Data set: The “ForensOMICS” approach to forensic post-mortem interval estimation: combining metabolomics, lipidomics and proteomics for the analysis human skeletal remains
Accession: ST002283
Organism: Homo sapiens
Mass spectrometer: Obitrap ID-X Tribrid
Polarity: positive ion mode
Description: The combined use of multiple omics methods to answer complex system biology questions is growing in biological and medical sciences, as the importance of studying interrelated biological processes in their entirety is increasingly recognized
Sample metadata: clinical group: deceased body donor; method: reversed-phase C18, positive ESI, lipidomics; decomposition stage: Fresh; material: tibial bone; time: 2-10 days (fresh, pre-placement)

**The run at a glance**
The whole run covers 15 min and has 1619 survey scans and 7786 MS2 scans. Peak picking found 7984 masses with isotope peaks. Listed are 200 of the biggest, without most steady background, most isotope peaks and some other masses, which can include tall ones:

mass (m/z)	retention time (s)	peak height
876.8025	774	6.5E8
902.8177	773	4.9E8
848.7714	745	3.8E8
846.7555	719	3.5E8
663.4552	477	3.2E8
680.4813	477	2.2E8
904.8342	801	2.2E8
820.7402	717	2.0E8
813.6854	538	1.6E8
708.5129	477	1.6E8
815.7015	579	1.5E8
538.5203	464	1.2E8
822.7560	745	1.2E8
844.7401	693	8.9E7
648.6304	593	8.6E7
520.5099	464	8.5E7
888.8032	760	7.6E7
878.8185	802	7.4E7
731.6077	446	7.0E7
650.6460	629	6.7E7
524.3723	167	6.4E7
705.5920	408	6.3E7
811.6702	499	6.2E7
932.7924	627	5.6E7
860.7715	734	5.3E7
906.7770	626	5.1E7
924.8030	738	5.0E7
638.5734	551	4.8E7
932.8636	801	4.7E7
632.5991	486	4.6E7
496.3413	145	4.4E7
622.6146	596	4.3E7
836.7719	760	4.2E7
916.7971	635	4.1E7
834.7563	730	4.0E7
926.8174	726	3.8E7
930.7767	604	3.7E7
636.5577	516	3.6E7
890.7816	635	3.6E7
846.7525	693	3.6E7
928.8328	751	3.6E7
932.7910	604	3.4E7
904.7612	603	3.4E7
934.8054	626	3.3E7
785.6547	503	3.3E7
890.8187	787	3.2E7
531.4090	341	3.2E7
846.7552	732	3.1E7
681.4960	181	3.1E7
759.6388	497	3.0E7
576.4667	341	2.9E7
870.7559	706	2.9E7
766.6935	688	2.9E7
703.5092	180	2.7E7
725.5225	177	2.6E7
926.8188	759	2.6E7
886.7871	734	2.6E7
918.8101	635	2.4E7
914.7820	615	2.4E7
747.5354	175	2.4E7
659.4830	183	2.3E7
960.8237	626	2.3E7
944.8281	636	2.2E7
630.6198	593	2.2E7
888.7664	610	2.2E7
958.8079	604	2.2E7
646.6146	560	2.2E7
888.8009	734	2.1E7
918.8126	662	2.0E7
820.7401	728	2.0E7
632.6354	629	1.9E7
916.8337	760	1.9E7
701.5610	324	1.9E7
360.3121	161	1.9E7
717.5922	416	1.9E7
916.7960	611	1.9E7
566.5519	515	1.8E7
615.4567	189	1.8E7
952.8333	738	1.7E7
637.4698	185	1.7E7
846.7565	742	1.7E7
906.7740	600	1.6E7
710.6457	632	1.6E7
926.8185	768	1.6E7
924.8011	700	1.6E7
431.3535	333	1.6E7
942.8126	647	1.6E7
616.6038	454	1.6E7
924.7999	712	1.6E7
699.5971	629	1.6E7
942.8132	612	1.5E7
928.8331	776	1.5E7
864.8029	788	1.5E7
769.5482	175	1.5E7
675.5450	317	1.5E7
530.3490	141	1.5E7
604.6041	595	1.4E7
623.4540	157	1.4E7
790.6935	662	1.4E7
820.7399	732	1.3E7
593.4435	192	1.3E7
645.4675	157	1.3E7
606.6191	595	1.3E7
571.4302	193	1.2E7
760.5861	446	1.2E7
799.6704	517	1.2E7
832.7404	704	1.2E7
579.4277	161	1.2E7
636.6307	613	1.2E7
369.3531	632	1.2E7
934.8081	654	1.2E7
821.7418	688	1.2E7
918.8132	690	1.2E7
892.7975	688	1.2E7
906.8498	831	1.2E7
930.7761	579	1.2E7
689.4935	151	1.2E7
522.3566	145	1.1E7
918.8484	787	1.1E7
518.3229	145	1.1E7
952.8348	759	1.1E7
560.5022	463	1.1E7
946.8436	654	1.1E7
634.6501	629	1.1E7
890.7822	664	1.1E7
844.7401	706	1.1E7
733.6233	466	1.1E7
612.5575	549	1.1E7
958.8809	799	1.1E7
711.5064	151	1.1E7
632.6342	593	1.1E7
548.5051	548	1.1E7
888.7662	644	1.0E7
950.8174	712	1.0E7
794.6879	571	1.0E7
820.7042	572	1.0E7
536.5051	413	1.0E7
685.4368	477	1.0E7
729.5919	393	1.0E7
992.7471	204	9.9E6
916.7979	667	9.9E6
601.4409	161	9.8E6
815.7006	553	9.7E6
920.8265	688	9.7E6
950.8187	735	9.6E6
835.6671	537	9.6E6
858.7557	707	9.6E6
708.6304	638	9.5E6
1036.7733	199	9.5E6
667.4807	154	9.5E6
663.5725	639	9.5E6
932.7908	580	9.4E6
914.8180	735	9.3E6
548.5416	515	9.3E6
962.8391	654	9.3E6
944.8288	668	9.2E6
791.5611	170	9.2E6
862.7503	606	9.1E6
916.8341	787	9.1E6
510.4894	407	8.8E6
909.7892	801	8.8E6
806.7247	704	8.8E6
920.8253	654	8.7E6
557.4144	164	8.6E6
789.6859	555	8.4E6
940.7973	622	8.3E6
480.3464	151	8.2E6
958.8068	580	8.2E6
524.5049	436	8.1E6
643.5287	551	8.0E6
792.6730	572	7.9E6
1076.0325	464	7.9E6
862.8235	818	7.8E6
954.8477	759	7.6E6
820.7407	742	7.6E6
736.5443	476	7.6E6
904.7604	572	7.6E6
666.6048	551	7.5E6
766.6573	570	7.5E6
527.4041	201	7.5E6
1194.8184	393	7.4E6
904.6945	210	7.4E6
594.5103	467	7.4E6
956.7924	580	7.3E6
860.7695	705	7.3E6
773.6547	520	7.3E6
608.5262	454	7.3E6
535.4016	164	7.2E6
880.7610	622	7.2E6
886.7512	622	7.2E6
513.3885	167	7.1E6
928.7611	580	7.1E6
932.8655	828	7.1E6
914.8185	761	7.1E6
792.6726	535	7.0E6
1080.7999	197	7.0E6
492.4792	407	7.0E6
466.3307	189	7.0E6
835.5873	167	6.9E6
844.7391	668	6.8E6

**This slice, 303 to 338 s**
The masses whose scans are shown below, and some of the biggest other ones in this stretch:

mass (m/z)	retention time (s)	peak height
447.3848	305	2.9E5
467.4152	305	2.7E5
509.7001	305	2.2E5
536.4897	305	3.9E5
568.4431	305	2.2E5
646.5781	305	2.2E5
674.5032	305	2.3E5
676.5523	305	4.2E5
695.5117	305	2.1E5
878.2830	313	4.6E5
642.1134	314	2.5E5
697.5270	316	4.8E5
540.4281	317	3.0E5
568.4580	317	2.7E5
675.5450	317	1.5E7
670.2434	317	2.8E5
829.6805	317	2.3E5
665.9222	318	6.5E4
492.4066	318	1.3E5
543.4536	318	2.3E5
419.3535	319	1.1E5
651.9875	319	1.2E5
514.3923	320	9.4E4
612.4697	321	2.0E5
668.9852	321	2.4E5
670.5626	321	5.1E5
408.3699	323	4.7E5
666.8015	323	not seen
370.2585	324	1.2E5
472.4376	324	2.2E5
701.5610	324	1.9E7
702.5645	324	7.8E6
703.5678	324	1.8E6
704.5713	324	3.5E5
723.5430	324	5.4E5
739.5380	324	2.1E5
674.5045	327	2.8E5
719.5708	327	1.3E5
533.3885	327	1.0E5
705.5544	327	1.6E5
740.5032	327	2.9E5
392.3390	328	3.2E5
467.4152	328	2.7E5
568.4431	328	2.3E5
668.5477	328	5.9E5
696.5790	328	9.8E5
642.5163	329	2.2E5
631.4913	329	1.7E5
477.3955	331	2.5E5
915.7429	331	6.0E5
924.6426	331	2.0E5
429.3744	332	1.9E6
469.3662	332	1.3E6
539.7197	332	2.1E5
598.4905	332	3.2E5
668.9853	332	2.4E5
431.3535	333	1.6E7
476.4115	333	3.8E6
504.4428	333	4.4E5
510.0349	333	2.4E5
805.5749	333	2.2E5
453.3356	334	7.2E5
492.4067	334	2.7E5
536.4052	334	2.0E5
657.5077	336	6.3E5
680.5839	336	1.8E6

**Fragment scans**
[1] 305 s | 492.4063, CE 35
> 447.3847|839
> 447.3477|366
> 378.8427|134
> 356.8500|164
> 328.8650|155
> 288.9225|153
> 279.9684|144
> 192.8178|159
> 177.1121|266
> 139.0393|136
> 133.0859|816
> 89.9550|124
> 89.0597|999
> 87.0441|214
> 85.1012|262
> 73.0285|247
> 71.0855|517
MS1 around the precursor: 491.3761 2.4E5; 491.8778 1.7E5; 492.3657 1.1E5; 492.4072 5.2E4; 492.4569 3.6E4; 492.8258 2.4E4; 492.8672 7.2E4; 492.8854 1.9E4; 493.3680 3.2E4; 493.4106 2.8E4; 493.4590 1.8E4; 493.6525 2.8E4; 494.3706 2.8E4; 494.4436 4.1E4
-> Best ion formula, uncertain: C30H54NO4+. The call may need more than this one scan. Estimated probability 0.56. The spectrum may be mixed.
Fragment ions:
71.0855 C5H11+
73.0285 C3H5O2+
85.1012 C6H13+
87.0441 C4H7O2+
139.0393 C7H7O3+
447.3477 C28H47O4+ (C2H7N lost)
447.3847 C29H51O3+ (CH3NO lost)

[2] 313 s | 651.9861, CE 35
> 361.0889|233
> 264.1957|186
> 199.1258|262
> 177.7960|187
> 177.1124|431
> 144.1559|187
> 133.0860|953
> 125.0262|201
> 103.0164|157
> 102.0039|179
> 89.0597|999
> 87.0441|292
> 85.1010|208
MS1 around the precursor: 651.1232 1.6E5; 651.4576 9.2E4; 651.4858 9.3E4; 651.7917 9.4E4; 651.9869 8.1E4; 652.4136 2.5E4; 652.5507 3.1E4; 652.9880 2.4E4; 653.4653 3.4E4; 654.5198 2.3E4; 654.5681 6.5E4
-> Small ions: 89.0597 C4H9O2+, 87.0441 C4H7O2+, 85.1010 C6H13+. The spectrum may be mixed.

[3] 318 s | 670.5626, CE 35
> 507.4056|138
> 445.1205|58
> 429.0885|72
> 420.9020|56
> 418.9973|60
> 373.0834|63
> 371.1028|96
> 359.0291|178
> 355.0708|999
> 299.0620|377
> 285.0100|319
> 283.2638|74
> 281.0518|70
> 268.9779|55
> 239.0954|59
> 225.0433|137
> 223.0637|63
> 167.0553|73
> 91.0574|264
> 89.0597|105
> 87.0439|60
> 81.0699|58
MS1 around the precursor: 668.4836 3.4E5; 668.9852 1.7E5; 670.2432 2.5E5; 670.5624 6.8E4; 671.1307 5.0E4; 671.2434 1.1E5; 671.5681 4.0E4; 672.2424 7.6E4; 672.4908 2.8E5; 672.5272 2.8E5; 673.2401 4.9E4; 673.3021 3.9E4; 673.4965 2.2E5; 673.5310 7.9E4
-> Likely siloxane background ion. Estimated probability 0.95. The spectrum may be mixed.

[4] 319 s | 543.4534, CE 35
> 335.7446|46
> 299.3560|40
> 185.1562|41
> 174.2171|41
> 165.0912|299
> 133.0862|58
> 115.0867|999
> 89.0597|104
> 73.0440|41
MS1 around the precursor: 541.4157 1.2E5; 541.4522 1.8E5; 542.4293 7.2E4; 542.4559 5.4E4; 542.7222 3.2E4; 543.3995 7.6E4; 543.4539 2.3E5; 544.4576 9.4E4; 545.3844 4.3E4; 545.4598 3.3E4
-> Ranked ion formulas (unconfirmed): C34H59N2O3+, score 0.83. The first would be C34H58N2O3 as [M+H]+. If C34H59N2O3+: peaks explained: 165.0912 C10H13O2+, 115.0867 C5H11N2O+.

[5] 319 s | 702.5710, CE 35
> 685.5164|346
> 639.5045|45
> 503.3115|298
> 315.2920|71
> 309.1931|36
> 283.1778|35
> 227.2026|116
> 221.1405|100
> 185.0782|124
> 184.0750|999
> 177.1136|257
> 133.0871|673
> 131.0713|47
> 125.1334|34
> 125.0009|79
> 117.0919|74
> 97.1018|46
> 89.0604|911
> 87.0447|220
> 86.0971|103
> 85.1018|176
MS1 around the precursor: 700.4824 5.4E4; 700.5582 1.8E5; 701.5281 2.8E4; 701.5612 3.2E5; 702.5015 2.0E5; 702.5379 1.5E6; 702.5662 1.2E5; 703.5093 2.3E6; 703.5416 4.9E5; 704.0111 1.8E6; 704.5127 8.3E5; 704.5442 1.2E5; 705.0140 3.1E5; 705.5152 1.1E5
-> Small ions: 87.0447 C4H7O2+, 86.0971 C5H12N+, 85.1018 C6H13+. The spectrum may be mixed.

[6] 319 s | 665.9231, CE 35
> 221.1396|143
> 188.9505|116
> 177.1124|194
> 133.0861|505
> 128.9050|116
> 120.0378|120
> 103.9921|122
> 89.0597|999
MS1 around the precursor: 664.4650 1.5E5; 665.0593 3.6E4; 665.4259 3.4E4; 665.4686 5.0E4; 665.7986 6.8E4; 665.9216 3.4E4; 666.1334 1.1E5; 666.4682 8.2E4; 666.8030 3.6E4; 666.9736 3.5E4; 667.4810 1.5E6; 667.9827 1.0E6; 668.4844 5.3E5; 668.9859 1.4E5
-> Small ions: 89.0597 C4H9O2+. The spectrum may be mixed.

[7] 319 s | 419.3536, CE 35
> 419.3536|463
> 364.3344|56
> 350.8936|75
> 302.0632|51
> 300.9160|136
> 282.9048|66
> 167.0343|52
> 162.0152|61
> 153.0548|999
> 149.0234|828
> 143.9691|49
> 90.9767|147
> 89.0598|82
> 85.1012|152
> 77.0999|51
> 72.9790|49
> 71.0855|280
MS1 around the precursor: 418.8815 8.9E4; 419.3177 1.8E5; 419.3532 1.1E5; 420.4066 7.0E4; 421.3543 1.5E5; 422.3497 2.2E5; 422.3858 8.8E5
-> C27H47O3+; most likely C27H46O3 as [M+H]+. No structure assigned. This scan alone may not settle the call. Estimated probability 0.85. The spectrum may be mixed.
Fragment ions:
71.0855 C5H11+
85.1012 C6H13+
153.0548 C8H9O3+
419.3536 C27H47O3+ (precursor)
Possible structures for C27H46O3 [M+H]+ (probability):
0.07 CCCCCCCCCCCCCCCCCCCCC1=CC(=O)C=C(OC)C1=O (in silico)
0.03 COc1c(O)cc(O)cc1CCC(C)CCCC(C)CCCC(C)CCC=C(C)C
0.90 none of these

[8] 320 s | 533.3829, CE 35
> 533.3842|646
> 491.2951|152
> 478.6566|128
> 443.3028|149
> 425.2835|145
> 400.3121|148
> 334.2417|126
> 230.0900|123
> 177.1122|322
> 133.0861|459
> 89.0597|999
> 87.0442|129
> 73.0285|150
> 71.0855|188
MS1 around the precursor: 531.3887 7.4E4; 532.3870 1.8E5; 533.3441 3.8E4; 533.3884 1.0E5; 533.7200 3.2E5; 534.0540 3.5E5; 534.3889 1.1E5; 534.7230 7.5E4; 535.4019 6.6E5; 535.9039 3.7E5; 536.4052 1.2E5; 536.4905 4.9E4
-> Small ions: 89.0597 C4H9O2+, 87.0442 C4H7O2+, 73.0285 C3H5O2+, 71.0855 C5H11+.

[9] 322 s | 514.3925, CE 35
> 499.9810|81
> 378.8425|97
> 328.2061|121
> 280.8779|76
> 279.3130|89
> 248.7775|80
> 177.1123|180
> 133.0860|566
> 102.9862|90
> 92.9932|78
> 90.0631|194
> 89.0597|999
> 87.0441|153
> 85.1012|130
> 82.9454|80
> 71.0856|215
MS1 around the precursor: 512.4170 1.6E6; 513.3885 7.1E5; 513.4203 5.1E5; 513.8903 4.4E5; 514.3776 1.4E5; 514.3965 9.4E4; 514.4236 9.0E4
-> Small ions: 89.0597 C4H9O2+, 87.0441 C4H7O2+, 85.1012 C6H13+, 71.0856 C5H11+. The spectrum may be mixed.

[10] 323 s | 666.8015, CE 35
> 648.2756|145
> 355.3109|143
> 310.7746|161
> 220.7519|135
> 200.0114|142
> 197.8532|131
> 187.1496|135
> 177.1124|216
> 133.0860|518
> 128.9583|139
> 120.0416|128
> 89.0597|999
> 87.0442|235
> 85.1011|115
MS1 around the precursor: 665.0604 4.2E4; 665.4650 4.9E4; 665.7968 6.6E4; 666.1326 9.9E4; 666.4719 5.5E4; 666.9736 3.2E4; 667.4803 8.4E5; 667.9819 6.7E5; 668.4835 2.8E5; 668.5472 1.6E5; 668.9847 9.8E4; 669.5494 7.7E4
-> Small ions: 89.0597 C4H9O2+, 87.0442 C4H7O2+, 85.1011 C6H13+.

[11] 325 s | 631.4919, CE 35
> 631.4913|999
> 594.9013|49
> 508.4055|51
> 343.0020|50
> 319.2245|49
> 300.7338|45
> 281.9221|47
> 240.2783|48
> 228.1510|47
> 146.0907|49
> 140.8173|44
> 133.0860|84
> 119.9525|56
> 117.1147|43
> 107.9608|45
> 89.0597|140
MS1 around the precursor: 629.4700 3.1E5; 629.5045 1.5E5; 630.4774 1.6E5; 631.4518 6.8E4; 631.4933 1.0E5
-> The ion is C37H68NaO6+. This scan alone may not settle the call.

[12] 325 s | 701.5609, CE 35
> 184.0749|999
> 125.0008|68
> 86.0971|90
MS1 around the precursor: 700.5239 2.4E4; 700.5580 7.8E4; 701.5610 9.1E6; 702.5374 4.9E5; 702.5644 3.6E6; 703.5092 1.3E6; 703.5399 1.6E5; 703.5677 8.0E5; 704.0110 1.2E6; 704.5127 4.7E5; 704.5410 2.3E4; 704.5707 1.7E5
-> Lipid SM 34:2;O2 (C39H77N2O6P, [M+H]+); chains and positions are not fixed. Estimated probability 0.97.
Fragment ions:
86.0971 C5H12N+
125.0008 C2H6O4P+
184.0749 C12H10NO+

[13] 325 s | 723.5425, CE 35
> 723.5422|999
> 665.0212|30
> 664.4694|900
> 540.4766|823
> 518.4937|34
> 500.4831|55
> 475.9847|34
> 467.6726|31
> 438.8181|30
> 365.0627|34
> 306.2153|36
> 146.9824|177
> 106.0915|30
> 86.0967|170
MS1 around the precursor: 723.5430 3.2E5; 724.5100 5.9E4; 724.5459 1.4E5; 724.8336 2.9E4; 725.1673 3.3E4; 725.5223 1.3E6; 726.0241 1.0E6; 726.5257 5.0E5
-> Comes out with scan 12, and together they fit one molecule, C39H77N2O6P, as [M+H]+ there and [M+Na]+ here. Lipid SM 34:2;O2 (C39H77N2O6P, [M+Na]+); chains and positions are not fixed. Estimated probability 0.98.
Fragment ions:
86.0967 C5H12N+
146.9824 C2H5NaO4P+
500.4831 C34H62NO+
664.4694 C36H68NNaO6P+ (C3H9N lost)
723.5422 C39H77N2NaO6P+ (precursor)

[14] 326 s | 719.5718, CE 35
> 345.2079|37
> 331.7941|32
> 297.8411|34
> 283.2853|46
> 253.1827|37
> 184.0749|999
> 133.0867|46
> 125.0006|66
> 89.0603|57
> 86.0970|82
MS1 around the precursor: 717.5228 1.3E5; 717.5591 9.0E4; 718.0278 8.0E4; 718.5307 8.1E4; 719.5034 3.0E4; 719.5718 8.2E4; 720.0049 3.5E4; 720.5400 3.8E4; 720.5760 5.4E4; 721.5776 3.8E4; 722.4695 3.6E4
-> C39H80N2O7P+; most likely C39H79N2O7P as [M+H]+. No structure assigned. Estimated probability 0.88.
Fragment ions:
86.0970 C5H12N+
125.0006 C2H6O4P+
184.0749 C12H10NO+

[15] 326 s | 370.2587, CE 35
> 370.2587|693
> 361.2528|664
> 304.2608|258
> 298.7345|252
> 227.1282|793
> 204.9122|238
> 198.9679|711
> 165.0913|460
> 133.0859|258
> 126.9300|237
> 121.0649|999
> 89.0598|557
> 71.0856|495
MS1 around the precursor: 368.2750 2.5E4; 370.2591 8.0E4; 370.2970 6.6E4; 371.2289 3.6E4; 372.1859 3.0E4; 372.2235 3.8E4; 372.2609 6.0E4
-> Best ion formula, uncertain: C20H36NO5+. The call may need more than this one scan. Estimated probability 0.54.
Fragment ions:
71.0856 C5H11+
121.0649 C8H9O+
165.0913 C10H13O2+
227.1282 C12H19O4+
370.2587 C20H36NO5+ (precursor)

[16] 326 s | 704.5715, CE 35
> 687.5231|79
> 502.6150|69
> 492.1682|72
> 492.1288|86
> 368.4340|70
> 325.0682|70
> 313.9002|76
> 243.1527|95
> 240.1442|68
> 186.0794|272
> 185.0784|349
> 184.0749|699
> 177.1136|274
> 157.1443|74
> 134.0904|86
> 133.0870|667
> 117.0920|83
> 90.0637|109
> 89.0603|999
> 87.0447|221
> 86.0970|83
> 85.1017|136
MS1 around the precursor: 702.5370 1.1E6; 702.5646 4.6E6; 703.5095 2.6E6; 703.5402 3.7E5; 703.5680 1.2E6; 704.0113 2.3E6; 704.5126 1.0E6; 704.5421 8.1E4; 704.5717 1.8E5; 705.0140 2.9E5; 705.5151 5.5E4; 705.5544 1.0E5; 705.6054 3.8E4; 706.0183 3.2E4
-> Small ions: 157.1443 C7H17N4+, 89.0603 C4H9O2+, 87.0447 C4H7O2+, 86.0970 C5H12N+, 85.1017 C6H13+. The spectrum may be mixed.

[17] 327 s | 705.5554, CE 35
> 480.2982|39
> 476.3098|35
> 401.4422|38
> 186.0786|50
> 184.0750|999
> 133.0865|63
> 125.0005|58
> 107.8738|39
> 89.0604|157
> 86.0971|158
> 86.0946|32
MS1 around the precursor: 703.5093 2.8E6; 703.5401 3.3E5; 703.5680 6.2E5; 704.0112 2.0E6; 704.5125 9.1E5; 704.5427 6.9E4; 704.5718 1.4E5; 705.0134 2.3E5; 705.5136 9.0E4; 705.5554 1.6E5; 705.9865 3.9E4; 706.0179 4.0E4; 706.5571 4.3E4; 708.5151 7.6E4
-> Best ion formula, uncertain: C38H78N2O7P+. Estimated probability 0.63. The spectrum may be mixed.
Fragment ions:
86.0971 C5H12N+
125.0005 C2H6O4P+
184.0750 C12H10NO+

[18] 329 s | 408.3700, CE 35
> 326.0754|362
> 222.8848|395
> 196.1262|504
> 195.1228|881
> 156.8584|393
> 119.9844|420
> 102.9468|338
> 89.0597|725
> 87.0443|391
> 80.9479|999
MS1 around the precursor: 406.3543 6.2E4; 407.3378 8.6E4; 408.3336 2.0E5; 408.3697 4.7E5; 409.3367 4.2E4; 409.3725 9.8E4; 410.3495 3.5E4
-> Best ion formula, uncertain: C22H50NO5+. This scan alone may not settle the call.

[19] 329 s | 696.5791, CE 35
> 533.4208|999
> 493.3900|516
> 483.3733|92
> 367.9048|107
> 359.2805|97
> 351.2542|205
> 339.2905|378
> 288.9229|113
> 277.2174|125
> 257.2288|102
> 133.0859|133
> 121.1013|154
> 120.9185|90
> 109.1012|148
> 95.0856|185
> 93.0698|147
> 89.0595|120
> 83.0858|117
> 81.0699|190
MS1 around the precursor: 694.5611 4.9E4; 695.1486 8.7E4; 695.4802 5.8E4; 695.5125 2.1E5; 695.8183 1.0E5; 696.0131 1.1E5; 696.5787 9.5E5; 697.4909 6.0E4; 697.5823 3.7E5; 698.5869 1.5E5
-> Best ion formula, uncertain: C41H78NO7+. This scan alone may not settle the call. Estimated probability 0.69.
Fragment ions:
81.0699 C6H9+
83.0858 C6H11+
93.0698 C7H9+
95.0856 C7H11+
109.1012 C8H13+
121.1013 C9H13+
277.2174 C18H29O2+
339.2905 C21H39O3+
351.2542 C21H35O4+
359.2805 C20H39O5+
493.3900 C30H53O5+

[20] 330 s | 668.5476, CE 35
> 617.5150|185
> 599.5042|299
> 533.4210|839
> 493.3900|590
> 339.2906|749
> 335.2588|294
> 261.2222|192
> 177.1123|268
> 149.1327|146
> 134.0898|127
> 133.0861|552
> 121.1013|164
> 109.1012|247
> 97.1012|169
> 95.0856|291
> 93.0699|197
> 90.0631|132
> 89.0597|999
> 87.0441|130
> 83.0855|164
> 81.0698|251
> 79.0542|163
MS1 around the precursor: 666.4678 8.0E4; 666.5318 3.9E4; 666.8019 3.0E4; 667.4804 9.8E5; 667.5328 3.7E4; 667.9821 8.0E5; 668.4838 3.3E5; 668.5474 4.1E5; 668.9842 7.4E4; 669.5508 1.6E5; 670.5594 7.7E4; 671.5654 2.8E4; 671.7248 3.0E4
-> Best ion formula, uncertain: C39H74NO7+. The spectrum may be mixed.
Fragment ions:
79.0542 C6H7+
81.0698 C6H9+
83.0855 C6H11+
87.0441 C4H7O2+
93.0699 C7H9+
95.0856 C7H11+
97.1012 C7H13+
109.1012 C8H13+
121.1013 C9H13+
149.1327 C11H17+
261.2222 C18H29O+
335.2588 C21H35O3+
339.2906 C21H39O3+
493.3900 C30H53O5+

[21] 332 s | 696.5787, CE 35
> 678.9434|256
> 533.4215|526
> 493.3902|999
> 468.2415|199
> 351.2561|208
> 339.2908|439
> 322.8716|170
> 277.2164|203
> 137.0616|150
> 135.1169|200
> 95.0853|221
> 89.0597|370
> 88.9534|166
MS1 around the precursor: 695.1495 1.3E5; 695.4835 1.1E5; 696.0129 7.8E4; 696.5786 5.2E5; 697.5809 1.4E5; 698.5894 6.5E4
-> Best ion formula, uncertain: C41H78NO7+. Estimated probability 0.56.
Fragment ions:
95.0853 C7H11+
135.1169 C10H15+
277.2164 C18H29O2+
339.2908 C21H39O3+
351.2561 C24H33NO+•
493.3902 C30H53O5+

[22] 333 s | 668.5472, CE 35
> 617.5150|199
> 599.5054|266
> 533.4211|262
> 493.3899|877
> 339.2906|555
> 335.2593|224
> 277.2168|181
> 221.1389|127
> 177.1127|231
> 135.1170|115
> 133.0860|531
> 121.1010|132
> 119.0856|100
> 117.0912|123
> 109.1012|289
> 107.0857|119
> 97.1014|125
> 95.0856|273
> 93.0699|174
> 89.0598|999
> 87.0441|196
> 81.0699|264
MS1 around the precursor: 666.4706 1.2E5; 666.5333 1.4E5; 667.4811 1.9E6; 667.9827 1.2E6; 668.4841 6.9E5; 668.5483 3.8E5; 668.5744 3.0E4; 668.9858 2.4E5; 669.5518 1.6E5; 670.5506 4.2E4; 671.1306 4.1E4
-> Best ion formula, uncertain: C39H74NO7+. The spectrum may be mixed.
Fragment ions:
81.0699 C6H9+
87.0441 C4H7O2+
93.0699 C7H9+
95.0856 C7H11+
97.1014 C7H13+
107.0857 C8H11+
109.1012 C8H13+
117.0912 C6H13O2+
119.0856 C9H11+
121.1010 C9H13+
135.1170 C10H15+
277.2168 C18H29O2+
335.2593 C21H35O3+
339.2906 C21H39O3+
493.3899 C30H53O5+

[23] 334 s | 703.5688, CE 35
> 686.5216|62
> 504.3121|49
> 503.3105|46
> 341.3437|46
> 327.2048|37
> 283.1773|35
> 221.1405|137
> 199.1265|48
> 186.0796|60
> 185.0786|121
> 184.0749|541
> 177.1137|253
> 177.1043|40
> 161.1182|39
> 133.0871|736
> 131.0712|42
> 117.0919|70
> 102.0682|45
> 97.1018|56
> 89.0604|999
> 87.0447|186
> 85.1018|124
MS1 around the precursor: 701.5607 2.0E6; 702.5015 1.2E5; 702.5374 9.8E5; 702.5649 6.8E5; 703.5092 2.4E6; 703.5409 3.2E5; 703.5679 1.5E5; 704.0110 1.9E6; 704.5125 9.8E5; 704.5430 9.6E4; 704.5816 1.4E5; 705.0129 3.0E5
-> Small ions: 97.1018 C7H13+, 89.0604 C4H9O2+, 87.0447 C4H7O2+, 85.1018 C6H13+. The spectrum may be mixed.

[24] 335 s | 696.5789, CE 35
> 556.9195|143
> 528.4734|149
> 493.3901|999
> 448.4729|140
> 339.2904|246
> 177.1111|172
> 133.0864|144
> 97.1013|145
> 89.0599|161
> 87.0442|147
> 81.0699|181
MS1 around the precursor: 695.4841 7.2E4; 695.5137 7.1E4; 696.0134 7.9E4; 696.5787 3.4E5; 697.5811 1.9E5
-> Best ion formula, uncertain: C41H78NO7+. Estimated probability 0.50.
Fragment ions:
81.0699 C6H9+
87.0442 C4H7O2+
97.1013 C7H13+
339.2904 C21H39O3+
493.3901 C30H53O5+

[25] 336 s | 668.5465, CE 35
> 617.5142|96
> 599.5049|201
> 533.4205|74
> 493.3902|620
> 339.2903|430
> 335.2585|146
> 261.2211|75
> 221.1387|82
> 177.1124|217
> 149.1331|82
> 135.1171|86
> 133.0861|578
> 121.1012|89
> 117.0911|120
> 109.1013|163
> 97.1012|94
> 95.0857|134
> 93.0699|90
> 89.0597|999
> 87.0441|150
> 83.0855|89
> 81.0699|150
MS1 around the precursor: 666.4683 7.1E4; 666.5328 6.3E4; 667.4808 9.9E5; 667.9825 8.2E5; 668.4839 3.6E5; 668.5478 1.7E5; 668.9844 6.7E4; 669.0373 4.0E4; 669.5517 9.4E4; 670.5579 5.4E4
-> C39H74NO7+; most likely C39H70O7 as [M+NH4]+. No structure assigned. Estimated probability 0.79. The spectrum may be mixed.
Fragment ions:
81.0699 C6H9+
83.0855 C6H11+
87.0441 C4H7O2+
93.0699 C7H9+
95.0857 C7H11+
97.1012 C7H13+
109.1013 C8H13+
117.0911 C6H13O2+
121.1012 C9H13+
135.1171 C10H15+
149.1331 C11H17+
261.2211 C18H29O+
335.2585 C21H35O3+
339.2903 C21H39O3+
493.3902 C30H53O5+

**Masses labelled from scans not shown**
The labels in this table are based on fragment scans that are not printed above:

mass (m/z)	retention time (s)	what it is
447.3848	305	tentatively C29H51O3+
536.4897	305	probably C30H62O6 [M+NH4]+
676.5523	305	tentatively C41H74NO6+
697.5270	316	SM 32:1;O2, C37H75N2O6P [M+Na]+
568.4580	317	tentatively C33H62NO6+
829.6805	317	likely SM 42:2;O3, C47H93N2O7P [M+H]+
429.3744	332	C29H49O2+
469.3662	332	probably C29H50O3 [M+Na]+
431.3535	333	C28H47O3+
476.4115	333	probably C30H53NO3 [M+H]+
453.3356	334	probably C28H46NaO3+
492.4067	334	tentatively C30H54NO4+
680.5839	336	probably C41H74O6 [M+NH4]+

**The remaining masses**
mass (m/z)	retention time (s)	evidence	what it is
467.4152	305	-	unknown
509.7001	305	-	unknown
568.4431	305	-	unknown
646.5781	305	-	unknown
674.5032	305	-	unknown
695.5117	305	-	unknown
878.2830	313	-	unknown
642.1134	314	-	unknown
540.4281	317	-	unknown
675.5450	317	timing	probably [M+H]+ of the molecule that gives 697.5270 (SM 32:1;O2)
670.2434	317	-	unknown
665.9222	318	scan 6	unknown
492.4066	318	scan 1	tentatively C30H54NO4+ (the spectrum may be mixed)
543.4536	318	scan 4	unknown
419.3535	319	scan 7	probably C27H46O3 [M+H]+ (the spectrum may be mixed)
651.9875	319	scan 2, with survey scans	probably an isotope peak of 651.4858
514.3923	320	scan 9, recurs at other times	unknown (perhaps background, or a peak's tail)
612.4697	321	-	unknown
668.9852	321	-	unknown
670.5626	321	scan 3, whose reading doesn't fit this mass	unknown
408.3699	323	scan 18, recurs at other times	tentatively C22H50NO5+ (perhaps background, or a peak's tail)
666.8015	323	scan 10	unknown
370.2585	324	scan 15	tentatively C20H36NO5+
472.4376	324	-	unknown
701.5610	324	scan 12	SM 34:2;O2, C39H77N2O6P [M+H]+
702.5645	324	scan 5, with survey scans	probably an isotope peak of 701.5610
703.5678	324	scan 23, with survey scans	probably an isotope peak of 701.5610
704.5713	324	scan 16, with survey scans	probably an isotope peak of 701.5610
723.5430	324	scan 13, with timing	probably [M+Na]+ of the molecule that gives 701.5610 (SM 34:2;O2)
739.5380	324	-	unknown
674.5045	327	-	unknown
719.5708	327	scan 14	probably C39H79N2O7P [M+H]+
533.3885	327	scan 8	unknown
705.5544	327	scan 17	tentatively C38H78N2O7P+ (the spectrum may be mixed)
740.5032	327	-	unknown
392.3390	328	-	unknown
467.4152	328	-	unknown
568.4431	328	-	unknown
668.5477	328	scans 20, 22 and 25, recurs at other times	probably C39H70O7 [M+NH4]+ (the spectrum may be mixed) (perhaps background, or a peak's tail)
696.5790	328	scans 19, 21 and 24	tentatively C41H78NO7+
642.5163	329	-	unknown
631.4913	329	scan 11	probably C37H68NaO6+
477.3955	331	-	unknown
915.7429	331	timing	probably [2M+Na]+ of the molecule that gives 469.3662 (C29H50O3)
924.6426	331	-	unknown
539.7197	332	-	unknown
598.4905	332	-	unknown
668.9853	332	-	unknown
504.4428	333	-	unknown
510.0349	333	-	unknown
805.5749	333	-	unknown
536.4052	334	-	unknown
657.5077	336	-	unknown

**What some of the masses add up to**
- At 316 s, 2 masses probably come from one molecule, SM 32:1;O2 (C37H75N2O6P): 697.5270 [M+Na]+ and 675.5450 [M+H]+.
- At 324 s, 2 masses probably come from one molecule, SM 34:2;O2 (C39H77N2O6P): 701.5610 [M+H]+ and 723.5430 [M+Na]+.
- At 332 s, 2 masses probably come from one molecule, C29H50O3: 469.3662 [M+Na]+ and 915.7429 [2M+Na]+.